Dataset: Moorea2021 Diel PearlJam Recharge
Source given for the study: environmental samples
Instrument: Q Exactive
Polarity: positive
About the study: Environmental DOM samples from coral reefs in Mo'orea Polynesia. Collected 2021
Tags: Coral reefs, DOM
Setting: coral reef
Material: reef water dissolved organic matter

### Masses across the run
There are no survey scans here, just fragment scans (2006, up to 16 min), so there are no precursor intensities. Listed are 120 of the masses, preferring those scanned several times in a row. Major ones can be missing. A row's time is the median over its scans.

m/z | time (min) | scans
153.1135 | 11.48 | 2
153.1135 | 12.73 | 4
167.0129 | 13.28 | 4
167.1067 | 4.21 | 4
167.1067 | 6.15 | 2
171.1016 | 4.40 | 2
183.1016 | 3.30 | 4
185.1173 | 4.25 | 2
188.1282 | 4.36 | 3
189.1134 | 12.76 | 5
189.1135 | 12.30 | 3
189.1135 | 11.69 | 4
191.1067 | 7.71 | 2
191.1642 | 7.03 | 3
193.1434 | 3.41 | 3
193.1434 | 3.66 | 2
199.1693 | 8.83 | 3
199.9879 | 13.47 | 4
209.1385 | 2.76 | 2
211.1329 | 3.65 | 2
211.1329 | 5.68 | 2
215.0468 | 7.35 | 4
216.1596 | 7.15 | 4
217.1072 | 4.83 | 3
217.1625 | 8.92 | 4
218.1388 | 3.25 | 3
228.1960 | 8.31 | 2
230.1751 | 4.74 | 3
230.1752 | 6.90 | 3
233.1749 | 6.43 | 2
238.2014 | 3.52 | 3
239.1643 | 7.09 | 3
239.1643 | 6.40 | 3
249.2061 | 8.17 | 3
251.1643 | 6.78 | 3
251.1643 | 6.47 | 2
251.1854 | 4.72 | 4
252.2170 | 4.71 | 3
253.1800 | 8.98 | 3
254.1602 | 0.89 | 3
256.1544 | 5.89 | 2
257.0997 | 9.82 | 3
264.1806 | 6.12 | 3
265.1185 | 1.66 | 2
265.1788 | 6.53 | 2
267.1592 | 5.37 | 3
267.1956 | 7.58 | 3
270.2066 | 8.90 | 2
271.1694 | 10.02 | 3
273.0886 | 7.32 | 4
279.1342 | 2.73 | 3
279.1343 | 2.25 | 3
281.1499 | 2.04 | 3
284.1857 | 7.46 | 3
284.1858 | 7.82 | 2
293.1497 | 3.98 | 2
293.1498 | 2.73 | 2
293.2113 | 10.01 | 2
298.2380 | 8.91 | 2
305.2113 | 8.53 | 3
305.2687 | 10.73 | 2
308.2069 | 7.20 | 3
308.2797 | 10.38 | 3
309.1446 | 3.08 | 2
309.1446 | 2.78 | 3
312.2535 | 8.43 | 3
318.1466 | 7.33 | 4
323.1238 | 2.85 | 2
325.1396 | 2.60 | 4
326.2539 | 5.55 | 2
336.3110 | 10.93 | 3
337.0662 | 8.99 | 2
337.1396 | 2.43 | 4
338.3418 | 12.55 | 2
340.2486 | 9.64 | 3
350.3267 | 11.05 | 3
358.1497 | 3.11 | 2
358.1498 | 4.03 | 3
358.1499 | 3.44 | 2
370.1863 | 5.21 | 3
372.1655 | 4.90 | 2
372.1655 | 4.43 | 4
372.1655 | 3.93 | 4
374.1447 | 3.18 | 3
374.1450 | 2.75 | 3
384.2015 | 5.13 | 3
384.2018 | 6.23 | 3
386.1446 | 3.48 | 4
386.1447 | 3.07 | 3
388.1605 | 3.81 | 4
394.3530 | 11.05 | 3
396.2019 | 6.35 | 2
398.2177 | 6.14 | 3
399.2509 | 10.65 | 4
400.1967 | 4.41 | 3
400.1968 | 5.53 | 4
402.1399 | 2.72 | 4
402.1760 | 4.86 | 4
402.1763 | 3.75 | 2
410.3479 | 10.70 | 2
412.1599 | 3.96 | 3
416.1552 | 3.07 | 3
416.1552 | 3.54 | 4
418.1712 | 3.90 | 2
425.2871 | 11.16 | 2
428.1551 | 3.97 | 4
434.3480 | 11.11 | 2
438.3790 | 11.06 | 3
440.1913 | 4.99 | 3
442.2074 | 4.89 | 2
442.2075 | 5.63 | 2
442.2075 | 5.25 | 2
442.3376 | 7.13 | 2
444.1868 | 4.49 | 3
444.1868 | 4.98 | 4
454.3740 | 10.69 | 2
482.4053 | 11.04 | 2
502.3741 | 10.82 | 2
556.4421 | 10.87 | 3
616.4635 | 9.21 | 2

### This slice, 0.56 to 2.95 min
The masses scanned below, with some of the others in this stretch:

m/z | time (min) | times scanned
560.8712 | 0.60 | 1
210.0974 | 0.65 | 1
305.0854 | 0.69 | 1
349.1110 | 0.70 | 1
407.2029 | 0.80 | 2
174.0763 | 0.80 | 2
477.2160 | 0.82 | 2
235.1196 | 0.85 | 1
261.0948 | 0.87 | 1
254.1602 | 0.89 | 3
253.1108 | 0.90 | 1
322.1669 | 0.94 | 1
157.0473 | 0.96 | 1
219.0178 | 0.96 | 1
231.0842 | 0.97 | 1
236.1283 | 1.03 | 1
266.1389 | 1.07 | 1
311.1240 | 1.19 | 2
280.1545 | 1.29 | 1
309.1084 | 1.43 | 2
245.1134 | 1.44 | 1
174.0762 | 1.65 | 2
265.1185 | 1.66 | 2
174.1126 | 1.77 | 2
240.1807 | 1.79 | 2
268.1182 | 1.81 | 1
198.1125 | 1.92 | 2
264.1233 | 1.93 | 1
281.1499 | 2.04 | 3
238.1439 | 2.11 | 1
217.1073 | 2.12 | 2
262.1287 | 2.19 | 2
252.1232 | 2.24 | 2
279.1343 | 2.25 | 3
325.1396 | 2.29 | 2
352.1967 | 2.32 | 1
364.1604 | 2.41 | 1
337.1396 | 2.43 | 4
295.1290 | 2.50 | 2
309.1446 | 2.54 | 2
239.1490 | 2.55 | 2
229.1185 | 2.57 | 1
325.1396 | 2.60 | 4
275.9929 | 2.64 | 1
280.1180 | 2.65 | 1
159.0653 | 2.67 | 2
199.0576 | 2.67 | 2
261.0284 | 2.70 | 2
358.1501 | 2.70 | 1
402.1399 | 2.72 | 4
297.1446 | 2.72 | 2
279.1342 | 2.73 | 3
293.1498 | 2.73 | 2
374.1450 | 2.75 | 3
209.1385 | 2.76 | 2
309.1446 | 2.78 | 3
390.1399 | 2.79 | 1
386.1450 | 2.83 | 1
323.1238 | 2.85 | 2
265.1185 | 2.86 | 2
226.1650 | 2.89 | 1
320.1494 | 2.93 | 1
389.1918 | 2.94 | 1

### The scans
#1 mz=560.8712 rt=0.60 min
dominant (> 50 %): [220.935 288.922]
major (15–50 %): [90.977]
Reads as inorganic or metal-containing ion.

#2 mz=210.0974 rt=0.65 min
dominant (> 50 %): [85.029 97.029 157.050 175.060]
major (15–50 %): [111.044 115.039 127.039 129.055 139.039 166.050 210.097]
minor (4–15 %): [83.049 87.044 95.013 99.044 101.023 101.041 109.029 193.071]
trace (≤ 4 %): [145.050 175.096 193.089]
Likely formula C7H12O6 ([M+NH4]+, ion C7H16NO6+).
Fragment ions: m/z 210.097 C7H16NO6+ precursor; m/z 193.071 C7H13O6+ loss of NH3; m/z 175.060 C7H11O5+ loss of H2O + NH3; m/z 157.050 C7H9O4+ loss of 2 H2O + NH3; m/z 139.039 C7H7O3+; m/z 129.055 C6H9O3+; m/z 127.039 C6H7O3+; m/z 115.039 C5H7O3+; m/z 111.044 C6H7O2+; m/z 109.029 C6H5O2+; m/z 101.023 C4H5O3+; m/z 99.044 C5H7O2+; m/z 97.029 C5H5O2+; m/z 95.013 C5H3O2+; m/z 87.044 C4H7O2+; m/z 85.029 C4H5O2+; m/z 83.049 C5H7O+

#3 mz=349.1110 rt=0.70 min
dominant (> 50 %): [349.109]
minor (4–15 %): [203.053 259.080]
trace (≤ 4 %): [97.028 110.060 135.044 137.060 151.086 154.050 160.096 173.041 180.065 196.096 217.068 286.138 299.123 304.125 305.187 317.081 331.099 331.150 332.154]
Likely formula C12H22O10 ([M+Na]+, ion C12H22NaO10+).
Possible structures for C12H22O10 [M+Na]+ (probability): Neohesperidose, CC1OC(OC2C(O)OC(CO)C(O)C2O)C(O)C(O)C1O 0.06; OCC1OC(OC2C(CO)OCC(O)C2O)C(O)C(O)C1O 0.05; beta-Glcp-(1->3)-Fucp, CC1OC(O)C(O)C(OC2OC(CO)C(O)C(O)C2O)C1O 0.03; none of these 0.86
Fragment ions: m/z 349.109 C12H22NaO10+ precursor; m/z 259.080 C9H16NaO7+ loss of C3H6O3; m/z 217.068 C7H14NaO6+; m/z 203.053 C6H12NaO6+; m/z 173.041 C5H10NaO5+; m/z 137.060 C8H9O2+; m/z 135.044 C8H7O2+; m/z 97.028 C5H5O2+

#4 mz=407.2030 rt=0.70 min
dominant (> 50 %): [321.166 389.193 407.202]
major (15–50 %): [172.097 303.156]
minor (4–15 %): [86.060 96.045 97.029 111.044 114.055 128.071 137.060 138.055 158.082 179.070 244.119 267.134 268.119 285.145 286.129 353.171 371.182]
Ion formula probably C17H31N2O9+. This scan alone may not settle the call.
Fragment ions: m/z 407.202 C17H31N2O9+ precursor; m/z 389.193 C17H29N2O8+ loss of H2O; m/z 371.182 C17H27N2O7+ loss of 2 H2O; m/z 353.171 C17H25N2O6+ loss of 3 H2O; m/z 321.166 C13H25N2O7+ loss of C4H6O2; m/z 303.156 C13H23N2O6+; m/z 286.129 C13H20NO6+; m/z 285.145 C13H21N2O5+; m/z 244.119 C11H18NO5+; m/z 179.070 C10H11O3+; m/z 172.097 C8H14NO3+; m/z 158.082 C7H12NO3+; m/z 138.055 C7H8NO2+; m/z 137.060 C8H9O2+; m/z 128.071 C6H10NO2+; m/z 114.055 C5H8NO2+; m/z 111.044 C6H7O2+; m/z 97.029 C5H5O2+; m/z 96.045 C5H6NO+; m/z 86.060 C4H8NO+

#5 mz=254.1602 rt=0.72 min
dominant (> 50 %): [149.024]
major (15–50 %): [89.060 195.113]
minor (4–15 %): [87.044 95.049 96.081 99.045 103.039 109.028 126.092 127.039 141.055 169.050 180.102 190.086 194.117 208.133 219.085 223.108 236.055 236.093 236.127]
By mass alone: 89.060 C4H9O2+. Possible markers: 89.060 (polyethylene glycol unit).

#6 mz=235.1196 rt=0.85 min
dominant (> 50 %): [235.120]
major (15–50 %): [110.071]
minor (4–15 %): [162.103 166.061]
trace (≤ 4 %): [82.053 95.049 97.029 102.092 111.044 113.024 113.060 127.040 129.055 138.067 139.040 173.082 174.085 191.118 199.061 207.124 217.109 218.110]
Ion formula C11H15N4O2+; adduct and structure open.
Fragment ions: m/z 235.120 C11H15N4O2+ precursor; m/z 217.109 C11H13N4O+ loss of H2O; m/z 207.124 C10H15N4O+ loss of CO; m/z 173.082 C9H9N4+ loss of C2H6O2; m/z 166.061 C7H8N3O2+ loss of C4H7N; m/z 162.103 C9H12N3+ loss of C2H3NO2; m/z 138.067 C6H8N3O+ loss of C5H7NO; m/z 113.060 C6H9O2+; m/z 111.044 C6H7O2+; m/z 110.071 C5H8N3+; m/z 102.092 C5H12NO+; m/z 97.029 C5H5O2+; m/z 95.049 C6H7O+

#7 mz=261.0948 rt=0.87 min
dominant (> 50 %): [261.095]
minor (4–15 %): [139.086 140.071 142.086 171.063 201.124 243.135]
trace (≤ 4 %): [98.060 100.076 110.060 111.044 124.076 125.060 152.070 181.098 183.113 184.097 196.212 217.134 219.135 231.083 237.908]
Ion formula C9H18NaO7+; adduct and structure open. This scan alone may not settle the call.

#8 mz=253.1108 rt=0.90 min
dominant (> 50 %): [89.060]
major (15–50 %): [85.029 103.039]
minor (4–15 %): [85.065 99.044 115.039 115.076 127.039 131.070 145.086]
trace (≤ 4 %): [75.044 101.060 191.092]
By mass alone: 145.086 C7H13O3+, 131.070 C6H11O3+, 115.076 C6H11O2+, 103.039 C4H7O3+, 89.060 C4H9O2+, 85.065 C5H9O+. Possible markers: 89.060 (polyethylene glycol unit). Candidate ion formulas, none certain: C10H21O5S+, score 0.24.

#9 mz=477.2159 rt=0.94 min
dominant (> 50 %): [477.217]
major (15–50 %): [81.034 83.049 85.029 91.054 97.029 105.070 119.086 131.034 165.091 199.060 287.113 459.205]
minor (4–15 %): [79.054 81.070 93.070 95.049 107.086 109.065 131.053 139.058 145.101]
Losses from the precursor: H2O to 459.205. By mass alone: 165.091 C10H13O2+, 145.101 C11H13+, 131.034 C5H7O4+, 119.086 C9H11+, 109.065 C7H9O+, 107.086 C8H11+, 105.070 C8H9+, 97.029 C5H5O2+, 95.049 C6H7O+, 93.070 C7H9+, 91.054 C7H7+, 85.029 C4H5O2+, 83.049 C5H7O+, 81.070 C6H9+, 81.034 C5H5O+, 79.054 C6H7+. Possible markers: 91.054 (benzyl or tropylium). Candidate ion formulas, none certain: C22H37O9S+, score 0.26.

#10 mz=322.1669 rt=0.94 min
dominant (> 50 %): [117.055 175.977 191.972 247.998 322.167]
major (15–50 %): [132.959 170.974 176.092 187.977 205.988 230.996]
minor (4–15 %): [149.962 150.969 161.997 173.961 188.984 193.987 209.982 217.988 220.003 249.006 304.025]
By mass alone: 117.055 C5H9O3+.

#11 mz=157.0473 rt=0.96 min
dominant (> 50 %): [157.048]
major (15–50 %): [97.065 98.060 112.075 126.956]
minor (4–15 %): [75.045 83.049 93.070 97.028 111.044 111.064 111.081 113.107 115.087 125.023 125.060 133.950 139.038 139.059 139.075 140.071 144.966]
By mass alone: 125.023 C6H5O3+, 75.045 C3H7O2+.

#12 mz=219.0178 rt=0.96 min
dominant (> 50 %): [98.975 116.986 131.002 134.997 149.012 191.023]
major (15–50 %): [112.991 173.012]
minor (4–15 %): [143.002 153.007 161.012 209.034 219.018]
Likely calcium adduct ion: CaC6H11O6+.

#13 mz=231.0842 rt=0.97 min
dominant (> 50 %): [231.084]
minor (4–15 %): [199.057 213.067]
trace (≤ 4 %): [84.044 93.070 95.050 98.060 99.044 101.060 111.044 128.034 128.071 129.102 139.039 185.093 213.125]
Losses from the precursor: CH4O to 199.057. By mass alone: 128.071 C6H10NO2+, 101.060 C5H9O2+, 98.060 C5H8NO+, 95.050 C6H7O+, 93.070 C7H9+, 84.044 C4H6NO+.

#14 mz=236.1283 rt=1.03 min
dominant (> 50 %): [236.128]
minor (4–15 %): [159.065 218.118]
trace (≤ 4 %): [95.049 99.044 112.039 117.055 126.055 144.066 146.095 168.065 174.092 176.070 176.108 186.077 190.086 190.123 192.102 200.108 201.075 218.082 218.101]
Ion formula probably C13H18NO3+.
Fragment ions: m/z 236.128 C13H18NO3+ precursor; m/z 218.118 C13H16NO2+ loss of H2O; m/z 200.108 C13H14NO+ loss of 2 H2O; m/z 192.102 C11H14NO2+ loss of C2H4O; m/z 190.123 C12H16NO+ loss of CH2O2; m/z 190.086 C11H12NO2+ loss of C2H6O; m/z 176.108 C11H14NO+ loss of C2H4O2; m/z 176.070 C10H10NO2+ loss of C3H8O; m/z 174.092 C11H12NO+ loss of C2H6O2; m/z 168.065 C8H10NO3+ loss of C5H8; m/z 144.066 C6H10NO3+ loss of C7H8; m/z 126.055 C6H8NO2+; m/z 117.055 C5H9O3+; m/z 112.039 C5H6NO2+; m/z 99.044 C5H7O2+; m/z 95.049 C6H7O+

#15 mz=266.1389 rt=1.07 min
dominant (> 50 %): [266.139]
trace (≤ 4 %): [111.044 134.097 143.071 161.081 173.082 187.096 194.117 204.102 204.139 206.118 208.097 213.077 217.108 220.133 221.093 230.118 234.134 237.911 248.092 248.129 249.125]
Ion formula C14H20NO4+; adduct and structure open.
Fragment ions: m/z 266.139 C14H20NO4+ precursor; m/z 248.129 C14H18NO3+ loss of H2O; m/z 230.118 C14H16NO2+ loss of 2 H2O; m/z 220.133 C13H18NO2+ loss of CH2O2; m/z 208.097 C11H14NO3+ loss of C3H6O; m/z 206.118 C12H16NO2+ loss of C2H4O2; m/z 204.139 C13H18NO+ loss of CH2O3; m/z 204.102 C12H14NO2+ loss of C2H6O2; m/z 194.117 C11H16NO2+ loss of C3H4O2; m/z 187.096 C9H15O4+ loss of C5H5N; m/z 161.081 C7H13O4+; m/z 143.071 C7H11O3+; m/z 134.097 C9H12N+; m/z 111.044 C6H7O2+

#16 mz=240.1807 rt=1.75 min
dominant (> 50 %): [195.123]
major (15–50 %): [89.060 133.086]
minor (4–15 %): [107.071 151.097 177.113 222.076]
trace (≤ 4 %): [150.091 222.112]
Likely formula C10H22O5 ([M+NH4]+, ion C10H26NO5+).
Possible structures for C10H22O5 [M+NH4]+ (probability): 3,6,9,12-Tetraoxatetradecan-1-ol, CCOCCOCCOCCOCCO 0.43; none of these 0.57
Fragment ions: m/z 195.123 C8H19O5+ loss of C2H7N; m/z 177.113 C8H17O4+; m/z 151.097 C6H15O4+ loss of C4H11NO; m/z 107.071 C4H11O3+; m/z 89.060 C4H9O2+

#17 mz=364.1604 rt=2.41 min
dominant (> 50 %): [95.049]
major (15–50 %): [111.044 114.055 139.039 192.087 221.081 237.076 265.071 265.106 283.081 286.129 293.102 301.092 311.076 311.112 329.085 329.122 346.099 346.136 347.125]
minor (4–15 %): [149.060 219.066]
Ion formula probably C15H26NO9+.
Fragment ions: m/z 311.112 C15H19O7+ loss of 2 H2O + NH3; m/z 301.092 C13H17O8+; m/z 293.102 C15H17O6+; m/z 286.129 C13H20NO6+ loss of C2H6O3; m/z 283.081 C13H15O7+; m/z 265.106 C14H17O5+; m/z 265.071 C13H13O6+; m/z 237.076 C12H13O5+; m/z 221.081 C12H13O4+; m/z 219.066 C12H11O4+; m/z 192.087 C7H14NO5+; m/z 149.060 C9H9O2+; m/z 139.039 C7H7O3+; m/z 114.055 C5H8NO2+; m/z 111.044 C6H7O2+; m/z 95.049 C6H7O+

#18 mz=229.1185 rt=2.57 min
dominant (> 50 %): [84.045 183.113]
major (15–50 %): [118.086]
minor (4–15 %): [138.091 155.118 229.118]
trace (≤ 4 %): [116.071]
Level 3: C10H16N2O4 | [M+H]+ | Pyroglutamylvaline or isomer | CC(C)C(NC(=O)C1CCC(=O)N1)C(=O)O.
Fragment ions: m/z 229.118 C10H17N2O4+ precursor; m/z 183.113 C9H15N2O2+ loss of CH2O2; m/z 155.118 C8H15N2O+ loss of C2H2O3; m/z 138.091 C8H12NO+ loss of C2H5NO3; m/z 118.086 C5H12NO2+; m/z 116.071 C5H10NO2+; m/z 84.045 C4H6NO+

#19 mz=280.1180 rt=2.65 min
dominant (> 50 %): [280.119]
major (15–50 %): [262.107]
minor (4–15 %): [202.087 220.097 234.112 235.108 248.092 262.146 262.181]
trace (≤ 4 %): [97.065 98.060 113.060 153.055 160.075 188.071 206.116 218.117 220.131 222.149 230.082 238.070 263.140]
Ion formula C14H18NO5+; adduct and structure open.

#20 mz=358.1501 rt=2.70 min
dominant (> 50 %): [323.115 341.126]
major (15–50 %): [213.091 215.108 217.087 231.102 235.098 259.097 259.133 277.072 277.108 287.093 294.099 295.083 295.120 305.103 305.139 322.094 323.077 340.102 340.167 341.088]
Ion formula C16H24NO8+; adduct and structure open. This scan alone may not settle the call.

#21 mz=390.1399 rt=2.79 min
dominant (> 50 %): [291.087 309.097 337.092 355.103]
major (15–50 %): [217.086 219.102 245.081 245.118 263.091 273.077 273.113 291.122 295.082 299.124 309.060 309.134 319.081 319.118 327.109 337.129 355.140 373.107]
Likely formula C16H20O10 ([M+NH4]+, ion C16H24NO10+).
Fragment ions: m/z 355.103 C16H19O9+ loss of H2O + NH3; m/z 337.092 C16H17O8+ loss of 2 H2O + NH3; m/z 319.081 C16H15O7+; m/z 309.097 C15H17O7+; m/z 309.060 C14H13O8+; m/z 295.082 C14H15O7+; m/z 291.087 C15H15O6+; m/z 273.077 C15H13O5+; m/z 263.091 C14H15O5+; m/z 245.118 C15H17O3+; m/z 245.081 C14H13O4+; m/z 219.102 C13H15O3+; m/z 217.086 C13H13O3+

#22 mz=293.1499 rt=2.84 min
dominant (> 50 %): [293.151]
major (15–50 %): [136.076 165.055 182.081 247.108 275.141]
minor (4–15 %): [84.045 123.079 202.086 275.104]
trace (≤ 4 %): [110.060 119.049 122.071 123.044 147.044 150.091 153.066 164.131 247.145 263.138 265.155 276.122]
Ion formula C15H21N2O4+; adduct and structure open. Class: Carboxylic acids and derivatives.
Fragment ions: m/z 293.151 C15H21N2O4+ precursor; m/z 265.155 C14H21N2O3+ loss of CO; m/z 263.138 C14H19N2O3+ loss of CH2O; m/z 247.145 C14H19N2O2+ loss of CH2O2; m/z 247.108 C13H15N2O3+ loss of C2H6O; m/z 202.086 C12H12NO2+ loss of C3H9NO2; m/z 182.081 C9H12NO3+; m/z 165.055 C9H9O3+; m/z 153.066 C7H9N2O2+; m/z 150.091 C9H12NO+; m/z 147.044 C9H7O2+; m/z 136.076 C8H10NO+; m/z 123.044 C7H7O2+; m/z 119.049 C8H7O+; m/z 110.060 C6H8NO+; m/z 84.045 C4H6NO+

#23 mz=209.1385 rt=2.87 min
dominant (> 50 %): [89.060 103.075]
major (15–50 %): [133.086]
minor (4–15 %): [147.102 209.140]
Ion formula C9H21O5+; adduct and structure open.
Fragment ions: m/z 209.140 C9H21O5+ precursor; m/z 147.102 C7H15O3+ loss of C2H6O2; m/z 133.086 C6H13O3+ loss of C3H8O2; m/z 103.075 C5H11O2+; m/z 89.060 C4H9O2+

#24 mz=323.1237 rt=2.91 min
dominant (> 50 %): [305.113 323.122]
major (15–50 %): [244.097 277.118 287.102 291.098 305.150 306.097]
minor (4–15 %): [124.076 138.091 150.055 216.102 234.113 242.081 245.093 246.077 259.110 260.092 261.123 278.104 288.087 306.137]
Ion formula C15H19N2O6+; adduct and structure open.
Fragment ions: m/z 323.122 C15H19N2O6+ precursor; m/z 306.097 C15H16NO6+ loss of NH3; m/z 305.113 C15H17N2O5+ loss of H2O; m/z 291.098 C14H15N2O5+ loss of CH4O; m/z 288.087 C15H14NO5+ loss of H2O + NH3; m/z 277.118 C14H17N2O4+ loss of CH2O2; m/z 261.123 C14H17N2O3+ loss of CH2O3; m/z 260.092 C14H14NO4+ loss of CH5NO2; m/z 246.077 C13H12NO4+ loss of C2H7NO2; m/z 245.093 C13H13N2O3+ loss of C2H6O3; m/z 244.097 C14H14NO3+ loss of CH5NO3; m/z 242.081 C14H12NO3+; m/z 234.113 C13H16NO3+ loss of C2H3NO3; m/z 216.102 C13H14NO2+; m/z 150.055 C8H8NO2+; m/z 138.091 C8H12NO+; m/z 124.076 C7H10NO+

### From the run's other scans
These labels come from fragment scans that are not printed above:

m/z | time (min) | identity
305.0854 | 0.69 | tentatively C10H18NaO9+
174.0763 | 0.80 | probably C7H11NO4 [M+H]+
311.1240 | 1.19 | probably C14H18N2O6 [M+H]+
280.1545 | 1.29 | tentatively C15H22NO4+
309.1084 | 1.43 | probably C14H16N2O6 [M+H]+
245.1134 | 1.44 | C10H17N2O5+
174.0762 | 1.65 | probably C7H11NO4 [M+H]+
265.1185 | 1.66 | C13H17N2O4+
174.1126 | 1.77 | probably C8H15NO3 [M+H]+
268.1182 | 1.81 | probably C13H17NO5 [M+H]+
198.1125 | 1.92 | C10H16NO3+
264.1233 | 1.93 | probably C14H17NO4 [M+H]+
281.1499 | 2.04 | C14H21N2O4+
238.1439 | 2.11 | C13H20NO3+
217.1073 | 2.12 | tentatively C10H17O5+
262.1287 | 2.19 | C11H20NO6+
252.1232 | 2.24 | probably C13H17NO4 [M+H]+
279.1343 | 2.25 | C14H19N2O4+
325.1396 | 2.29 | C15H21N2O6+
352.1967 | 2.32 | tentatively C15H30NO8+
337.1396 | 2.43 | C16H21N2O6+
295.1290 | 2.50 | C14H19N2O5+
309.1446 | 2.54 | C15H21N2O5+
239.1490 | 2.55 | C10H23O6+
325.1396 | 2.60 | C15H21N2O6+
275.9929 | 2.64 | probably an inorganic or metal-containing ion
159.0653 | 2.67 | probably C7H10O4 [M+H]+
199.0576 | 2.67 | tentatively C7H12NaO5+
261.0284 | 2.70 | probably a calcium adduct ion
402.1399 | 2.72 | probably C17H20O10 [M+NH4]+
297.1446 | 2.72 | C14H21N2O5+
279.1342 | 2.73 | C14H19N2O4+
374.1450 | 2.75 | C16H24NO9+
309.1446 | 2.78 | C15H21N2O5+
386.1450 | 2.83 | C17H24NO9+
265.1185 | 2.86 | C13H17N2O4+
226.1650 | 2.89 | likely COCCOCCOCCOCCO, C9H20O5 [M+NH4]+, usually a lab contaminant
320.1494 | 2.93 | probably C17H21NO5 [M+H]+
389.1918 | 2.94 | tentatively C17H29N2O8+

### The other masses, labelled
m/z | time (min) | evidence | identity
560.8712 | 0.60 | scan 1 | probably an inorganic or metal-containing ion
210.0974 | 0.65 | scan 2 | probably C7H12O6 [M+NH4]+
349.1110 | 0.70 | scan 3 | probably C12H22O10 [M+Na]+
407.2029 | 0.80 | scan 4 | tentatively C17H31N2O9+
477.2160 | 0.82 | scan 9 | not assigned
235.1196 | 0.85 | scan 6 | C11H15N4O2+
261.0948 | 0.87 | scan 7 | probably C9H18NaO7+
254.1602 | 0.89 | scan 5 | not assigned
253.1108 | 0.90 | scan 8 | not assigned
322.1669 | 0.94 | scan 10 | not assigned
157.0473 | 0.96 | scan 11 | not assigned
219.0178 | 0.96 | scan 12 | probably a calcium adduct ion
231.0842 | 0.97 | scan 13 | not assigned
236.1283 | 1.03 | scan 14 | tentatively C13H18NO3+
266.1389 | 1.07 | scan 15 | C14H20NO4+
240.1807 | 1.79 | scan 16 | probably C10H22O5 [M+NH4]+
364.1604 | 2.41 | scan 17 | tentatively C15H26NO9+
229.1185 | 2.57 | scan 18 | tentatively Pyroglutamylvaline or an isomer, C10H16N2O4 [M+H]+
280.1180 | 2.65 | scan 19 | probably C14H18NO5+
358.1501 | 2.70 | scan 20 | probably C16H24NO8+
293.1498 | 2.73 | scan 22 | C15H21N2O4+
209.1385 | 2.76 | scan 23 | C9H21O5+
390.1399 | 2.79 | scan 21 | probably C16H20O10 [M+NH4]+
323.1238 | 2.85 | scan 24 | C15H19N2O6+